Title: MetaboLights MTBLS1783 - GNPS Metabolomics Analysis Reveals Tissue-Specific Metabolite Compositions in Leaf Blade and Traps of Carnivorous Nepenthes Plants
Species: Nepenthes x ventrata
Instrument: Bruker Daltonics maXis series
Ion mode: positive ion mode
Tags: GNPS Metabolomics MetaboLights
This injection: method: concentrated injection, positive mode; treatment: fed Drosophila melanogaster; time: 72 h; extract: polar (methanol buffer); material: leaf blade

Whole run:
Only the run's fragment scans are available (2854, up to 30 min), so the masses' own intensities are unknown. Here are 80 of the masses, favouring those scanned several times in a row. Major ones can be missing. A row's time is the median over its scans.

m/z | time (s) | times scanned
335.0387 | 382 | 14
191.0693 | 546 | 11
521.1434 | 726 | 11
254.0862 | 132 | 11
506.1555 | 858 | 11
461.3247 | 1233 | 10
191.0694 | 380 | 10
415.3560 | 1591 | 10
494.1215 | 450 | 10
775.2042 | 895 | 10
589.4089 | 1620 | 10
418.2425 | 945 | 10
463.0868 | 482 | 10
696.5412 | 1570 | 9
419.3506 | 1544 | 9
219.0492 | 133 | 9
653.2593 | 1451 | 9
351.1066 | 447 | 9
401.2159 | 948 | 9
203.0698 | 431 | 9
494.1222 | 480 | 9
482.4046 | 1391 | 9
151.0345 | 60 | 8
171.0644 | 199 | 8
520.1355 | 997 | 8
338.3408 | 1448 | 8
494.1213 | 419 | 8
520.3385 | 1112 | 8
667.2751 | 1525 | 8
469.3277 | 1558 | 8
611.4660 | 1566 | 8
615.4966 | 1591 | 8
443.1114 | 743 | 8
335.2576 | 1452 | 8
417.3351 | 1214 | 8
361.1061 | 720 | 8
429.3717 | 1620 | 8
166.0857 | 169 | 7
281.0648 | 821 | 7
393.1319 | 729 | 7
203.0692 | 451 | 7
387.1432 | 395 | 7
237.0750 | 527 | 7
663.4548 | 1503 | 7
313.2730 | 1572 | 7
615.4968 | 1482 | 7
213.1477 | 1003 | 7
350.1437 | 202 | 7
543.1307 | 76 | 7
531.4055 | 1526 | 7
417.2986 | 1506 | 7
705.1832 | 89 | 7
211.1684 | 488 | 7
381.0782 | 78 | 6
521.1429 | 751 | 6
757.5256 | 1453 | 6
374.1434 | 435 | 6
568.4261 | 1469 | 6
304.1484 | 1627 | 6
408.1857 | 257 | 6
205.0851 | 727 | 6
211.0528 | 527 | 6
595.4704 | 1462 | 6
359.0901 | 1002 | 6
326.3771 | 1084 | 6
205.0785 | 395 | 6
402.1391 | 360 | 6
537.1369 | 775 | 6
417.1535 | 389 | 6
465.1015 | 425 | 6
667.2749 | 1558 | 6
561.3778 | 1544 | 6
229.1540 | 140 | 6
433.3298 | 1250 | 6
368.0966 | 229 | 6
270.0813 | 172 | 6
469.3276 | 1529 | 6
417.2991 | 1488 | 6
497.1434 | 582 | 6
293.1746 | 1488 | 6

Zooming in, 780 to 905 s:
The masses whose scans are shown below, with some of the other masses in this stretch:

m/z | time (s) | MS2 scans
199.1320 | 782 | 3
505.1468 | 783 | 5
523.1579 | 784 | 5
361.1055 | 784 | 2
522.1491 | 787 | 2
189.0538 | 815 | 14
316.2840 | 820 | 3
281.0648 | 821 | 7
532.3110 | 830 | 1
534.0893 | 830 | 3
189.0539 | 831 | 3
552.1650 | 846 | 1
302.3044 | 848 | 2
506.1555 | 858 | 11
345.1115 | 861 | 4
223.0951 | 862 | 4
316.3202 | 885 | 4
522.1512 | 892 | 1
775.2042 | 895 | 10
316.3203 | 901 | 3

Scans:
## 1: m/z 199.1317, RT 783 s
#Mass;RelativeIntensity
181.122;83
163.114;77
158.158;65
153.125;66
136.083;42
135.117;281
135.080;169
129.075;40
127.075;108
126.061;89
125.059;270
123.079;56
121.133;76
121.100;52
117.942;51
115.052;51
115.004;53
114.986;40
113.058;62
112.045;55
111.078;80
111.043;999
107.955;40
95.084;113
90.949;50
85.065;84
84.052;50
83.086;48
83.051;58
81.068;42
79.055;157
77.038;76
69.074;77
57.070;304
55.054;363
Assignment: The ion is C11H19O3+.
Fragment ions:
  181.122: C11H17O2+ (loss of H2O)
  135.117: C10H15+ (loss of CH2O2 + H2O)
  135.080: C9H11O+
  127.075: C7H11O2+ (loss of C4H8O)
  125.059: C7H9O2+ (loss of C4H10O)
  121.100: C9H13+ (loss of C2H6O3)
  111.043: C6H7O2+ (loss of C5H12O)
  95.084: C7H11+
  85.065: C5H9O+
  83.086: C6H11+
  79.055: C6H7+
  77.038: C6H5+
  57.070: C4H9+
  55.054: C4H7+

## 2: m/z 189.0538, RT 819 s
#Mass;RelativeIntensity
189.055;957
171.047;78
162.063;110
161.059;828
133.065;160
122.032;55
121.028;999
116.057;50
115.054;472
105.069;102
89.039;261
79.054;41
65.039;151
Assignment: C11H8O3, [M+H]+: Plumbagin or an isomer (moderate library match). CC1=CC(=O)c2c(O)cccc2C1=O.
Fragment ions:
  189.055: precursor
  161.059: C10H9O2+ (loss of CO)
  133.065: C9H9O+ (loss of C2O2)
  121.028: C7H5O2+ (loss of C4H4O)
  115.054: C9H7+ (loss of C2H2O3)

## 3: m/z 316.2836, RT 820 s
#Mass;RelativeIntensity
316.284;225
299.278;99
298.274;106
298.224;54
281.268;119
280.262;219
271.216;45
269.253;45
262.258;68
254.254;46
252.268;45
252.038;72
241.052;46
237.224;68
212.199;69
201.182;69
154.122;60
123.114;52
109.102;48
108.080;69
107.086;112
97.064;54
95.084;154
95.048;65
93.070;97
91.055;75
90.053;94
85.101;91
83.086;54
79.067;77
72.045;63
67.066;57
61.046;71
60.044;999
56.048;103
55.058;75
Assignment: The ion is C18H38NO3+.
Fragment ions:
  316.284: precursor
  298.274: C18H36NO2+ (loss of H2O)
  280.262: C18H34NO+ (loss of 2 H2O)
  252.268: C17H34N+ (loss of CH2O2 + H2O)
  212.199: C13H26NO+
  154.122: C9H16NO+
  109.102: C8H13+
  108.080: C7H10N+
  97.064: C6H9O+
  95.048: C6H7O+
  93.070: C7H9+
  91.055: C7H7+
  85.101: C6H13+
  83.086: C6H11+
  60.044: C2H6NO+
  56.048: C3H6N+

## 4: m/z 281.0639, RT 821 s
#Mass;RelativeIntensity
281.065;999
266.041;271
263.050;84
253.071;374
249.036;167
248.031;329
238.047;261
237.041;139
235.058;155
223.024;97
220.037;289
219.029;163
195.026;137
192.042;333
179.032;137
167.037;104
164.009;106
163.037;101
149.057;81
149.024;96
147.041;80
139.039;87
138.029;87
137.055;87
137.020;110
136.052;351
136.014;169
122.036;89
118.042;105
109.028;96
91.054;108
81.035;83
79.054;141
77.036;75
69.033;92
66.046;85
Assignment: The ion is C13H13O7+.
Fragment ions:
  281.065: precursor
  266.041: C12H10O7+•
  253.071: C12H13O6+ (loss of CO)
  248.031: C12H8O6+•
  238.047: C11H10O6+•
  223.024: C10H7O6+ (loss of C3H6O)
  220.037: C11H8O5+•
  219.029: C11H7O5+ (loss of C2H6O2)
  192.042: C10H8O4+•
  149.024: C8H5O3+
  139.039: C7H7O3+
  136.052: C8H8O2+•
  136.014: C7H4O3+•
  122.036: C7H6O2+•
  118.042: C8H6O+•
  109.028: C6H5O2+
  91.054: C7H7+
  79.054: C6H7+
  69.033: C4H5O+
Candidates for C13H12O7 [M+H]+, with the chance of each:
  Tricrozarin b, COC1=CC(=O)c2c(O)c(OC)c(OC)c(O)c2C1=O 28%
  COc1cc(O)c2c3c(oc2c1O)OC(C)(C)OC3=O 5%
  6-hydroxy-3,4,8-trimethoxy-2-oxochromene-5-carbaldehyde, COc1c(OC)c2c(C=O)c(O)cc(OC)c2oc1=O 5%
  something else 62%

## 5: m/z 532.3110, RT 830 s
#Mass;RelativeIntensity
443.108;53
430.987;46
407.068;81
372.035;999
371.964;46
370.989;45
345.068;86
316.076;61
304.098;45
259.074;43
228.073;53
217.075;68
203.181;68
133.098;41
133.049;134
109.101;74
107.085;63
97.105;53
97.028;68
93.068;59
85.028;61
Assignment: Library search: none. No formula scored well. Low-mass fragments fit 109.101 C8H13+, 107.085 C8H11+, 85.028 C4H5O2+.

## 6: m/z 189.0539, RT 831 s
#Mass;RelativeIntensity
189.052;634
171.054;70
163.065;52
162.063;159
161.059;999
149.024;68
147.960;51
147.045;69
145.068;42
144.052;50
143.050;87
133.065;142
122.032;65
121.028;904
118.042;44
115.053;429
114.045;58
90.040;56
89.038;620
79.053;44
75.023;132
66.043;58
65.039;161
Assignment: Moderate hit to Plumbagin, Oc1cccc2c1C(=O)C=C(C)C2=O; C11H8O3 as [M+H]+. The formula is firmer than the structure.
Fragment ions:
  189.052: precursor
  161.059: C10H9O2+ (loss of CO)
  133.065: C9H9O+ (loss of C2O2)
  121.028: C7H5O2+ (loss of C4H4O)
  115.053: C9H7+ (loss of C2H2O3)

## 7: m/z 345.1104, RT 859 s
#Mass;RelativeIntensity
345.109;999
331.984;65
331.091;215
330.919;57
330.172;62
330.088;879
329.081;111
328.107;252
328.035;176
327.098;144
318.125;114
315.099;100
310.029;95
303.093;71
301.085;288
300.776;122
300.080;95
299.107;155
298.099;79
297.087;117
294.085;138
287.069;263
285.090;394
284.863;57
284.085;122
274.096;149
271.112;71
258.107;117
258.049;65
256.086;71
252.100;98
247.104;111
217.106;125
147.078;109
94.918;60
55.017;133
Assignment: Best ion formula, uncertain: C22H17O4+.

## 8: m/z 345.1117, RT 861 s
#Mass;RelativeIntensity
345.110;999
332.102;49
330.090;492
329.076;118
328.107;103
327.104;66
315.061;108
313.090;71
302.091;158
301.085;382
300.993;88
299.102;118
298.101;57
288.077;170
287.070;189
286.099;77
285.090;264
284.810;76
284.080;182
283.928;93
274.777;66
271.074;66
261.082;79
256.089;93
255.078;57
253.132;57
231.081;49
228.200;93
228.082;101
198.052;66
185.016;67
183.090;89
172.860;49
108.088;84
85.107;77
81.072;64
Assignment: The ion is C22H17O4+. A better scan would help confirm this.

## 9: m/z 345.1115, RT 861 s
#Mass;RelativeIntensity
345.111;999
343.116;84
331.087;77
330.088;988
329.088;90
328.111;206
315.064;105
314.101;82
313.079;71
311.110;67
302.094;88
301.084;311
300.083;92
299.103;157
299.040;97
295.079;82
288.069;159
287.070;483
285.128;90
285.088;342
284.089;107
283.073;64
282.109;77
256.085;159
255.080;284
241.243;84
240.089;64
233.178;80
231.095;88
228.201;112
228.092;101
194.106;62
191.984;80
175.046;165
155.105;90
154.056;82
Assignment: Best ion formula, uncertain: C22H17O4+.
Fragment ions:
  345.111: precursor
  330.088: C21H14O4+•
  315.064: C20H11O4+ (loss of C2H6)
  301.084: C20H13O3+ (loss of C2H4O)
  287.070: C19H11O3+ (loss of C3H6O)
  255.080: C19H11O+ (loss of C3H6O3)
  228.092: C18H12+•
Candidates for C22H16O4 [M+H]+, with the chance of each:
  9-methoxy-1-(4-methoxyphenyl)-4-oxophenalene-2-carbaldehyde, COc1ccc(-c2c(C=O)cc3c4c(ccc(OC)c24)C=CC3=O)cc1 14%
  2-(1,4-dimethoxynaphthalen-2-yl)naphthalene-1,4-dione, COc1cc(C2=CC(=O)c3ccccc3C2=O)c(OC)c2ccccc12 5%
  something else 81%

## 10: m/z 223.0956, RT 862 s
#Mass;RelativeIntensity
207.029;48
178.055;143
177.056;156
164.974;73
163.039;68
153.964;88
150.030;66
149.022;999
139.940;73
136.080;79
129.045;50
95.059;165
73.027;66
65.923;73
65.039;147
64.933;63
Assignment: Likely formula C12H14O4 ([M+H]+, ion C12H15O4+).
Fragment ions:
  163.039: C9H7O3+ (loss of C3H8O)
  149.022: C8H5O3+ (loss of C4H10O)
  73.027: C3H5O2+
  65.039: C5H5+
Candidates for C12H14O4 [M+H]+, with the chance of each:
  Diethyl phthalate, CCOC(=O)c1ccccc1C(=O)OCC 39%
  Monobutyl phthalate, CCCCOC(=O)c1ccccc1C(=O)O 9%
  something else 52%

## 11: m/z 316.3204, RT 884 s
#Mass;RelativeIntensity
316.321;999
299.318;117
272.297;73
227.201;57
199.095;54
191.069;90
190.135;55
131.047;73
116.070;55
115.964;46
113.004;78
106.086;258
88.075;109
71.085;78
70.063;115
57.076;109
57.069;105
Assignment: Best ion formula, uncertain: C19H42NO2+.

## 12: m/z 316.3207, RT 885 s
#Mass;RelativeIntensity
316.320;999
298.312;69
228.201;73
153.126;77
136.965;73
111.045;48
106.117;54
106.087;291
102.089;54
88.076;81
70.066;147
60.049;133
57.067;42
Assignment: Likely formula C19H41NO2 ([M+H]+, ion C19H42NO2+).

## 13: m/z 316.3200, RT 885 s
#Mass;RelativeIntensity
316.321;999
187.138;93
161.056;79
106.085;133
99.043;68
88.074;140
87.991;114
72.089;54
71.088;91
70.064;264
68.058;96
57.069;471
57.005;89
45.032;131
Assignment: Best ion formula, uncertain: C19H42NO2+. A better scan would help confirm this.

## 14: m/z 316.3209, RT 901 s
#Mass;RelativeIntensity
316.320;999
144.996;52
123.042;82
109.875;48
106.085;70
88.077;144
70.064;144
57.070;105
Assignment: The ion is C19H42NO2+. A better scan would help confirm this.

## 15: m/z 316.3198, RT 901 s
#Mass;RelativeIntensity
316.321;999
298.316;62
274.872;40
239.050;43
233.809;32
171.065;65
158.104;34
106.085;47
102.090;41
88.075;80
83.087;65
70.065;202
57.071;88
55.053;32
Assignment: Likely formula C19H41NO2 ([M+H]+, ion C19H42NO2+).
Fragment ions:
  316.321: precursor
  106.085: C4H12NO2+
  88.075: C4H10NO+
  70.065: C4H8N+
  57.071: C4H9+
Candidates, with the chance of each:
  2-[2-hydroxyethyl(pentadecyl)amino]ethanol, CCCCCCCCCCCCCCCN(CCO)CCO as [M+H]+ 44%
  Methyl stearate, CCCCCCCCCCCCCCCCCC(=O)OC as [M+NH4]+ 6%
  FA 19:0, CCCCCCCCCCCCCCCCCCC(=O)O as [M+NH4]+ 6%
  something else 44%

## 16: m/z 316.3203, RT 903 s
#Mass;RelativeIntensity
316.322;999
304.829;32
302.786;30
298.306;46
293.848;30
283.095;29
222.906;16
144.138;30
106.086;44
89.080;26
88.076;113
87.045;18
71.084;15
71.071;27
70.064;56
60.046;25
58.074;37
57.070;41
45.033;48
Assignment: Likely formula C19H41NO2 ([M+H]+, ion C19H42NO2+).
Fragment ions:
  316.322: precursor
  144.138: C8H18NO+
  106.086: C4H12NO2+
  88.076: C4H10NO+
  70.064: C4H8N+
  57.070: C4H9+
  45.033: C2H5O+
Candidates, with the chance of each:
  2-[2-hydroxyethyl(pentadecyl)amino]ethanol, CCCCCCCCCCCCCCCN(CCO)CCO as [M+H]+ 44%
  FA 19:0, CCCCCCCCCCCCCCCCCCC(=O)O as [M+NH4]+ 9%
  Methyl stearate, CCCCCCCCCCCCCCCCCC(=O)OC as [M+NH4]+ 7%
  something else 40%

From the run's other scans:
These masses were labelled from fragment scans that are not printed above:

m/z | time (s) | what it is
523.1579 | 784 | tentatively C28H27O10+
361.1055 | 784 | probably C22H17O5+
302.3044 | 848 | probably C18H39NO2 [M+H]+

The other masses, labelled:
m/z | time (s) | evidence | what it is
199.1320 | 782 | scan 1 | C11H19O3+
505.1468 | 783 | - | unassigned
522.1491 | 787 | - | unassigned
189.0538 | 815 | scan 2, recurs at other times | tentatively Plumbagin or an isomer, C11H8O3 [M+H]+ (perhaps background, or a peak's tail)
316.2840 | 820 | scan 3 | C18H38NO3+
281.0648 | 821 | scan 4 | C13H13O7+
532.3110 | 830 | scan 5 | unassigned
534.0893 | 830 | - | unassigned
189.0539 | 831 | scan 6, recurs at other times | tentatively Plumbagin or an isomer, C11H8O3 [M+H]+ (perhaps background, or a peak's tail)
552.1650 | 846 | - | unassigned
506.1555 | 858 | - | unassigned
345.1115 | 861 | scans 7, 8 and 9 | tentatively C22H17O4+
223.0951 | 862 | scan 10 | probably C12H14O4 [M+H]+
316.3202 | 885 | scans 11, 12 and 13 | probably C19H41NO2 [M+H]+
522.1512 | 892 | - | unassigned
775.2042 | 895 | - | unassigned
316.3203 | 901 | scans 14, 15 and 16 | probably C19H41NO2 [M+H]+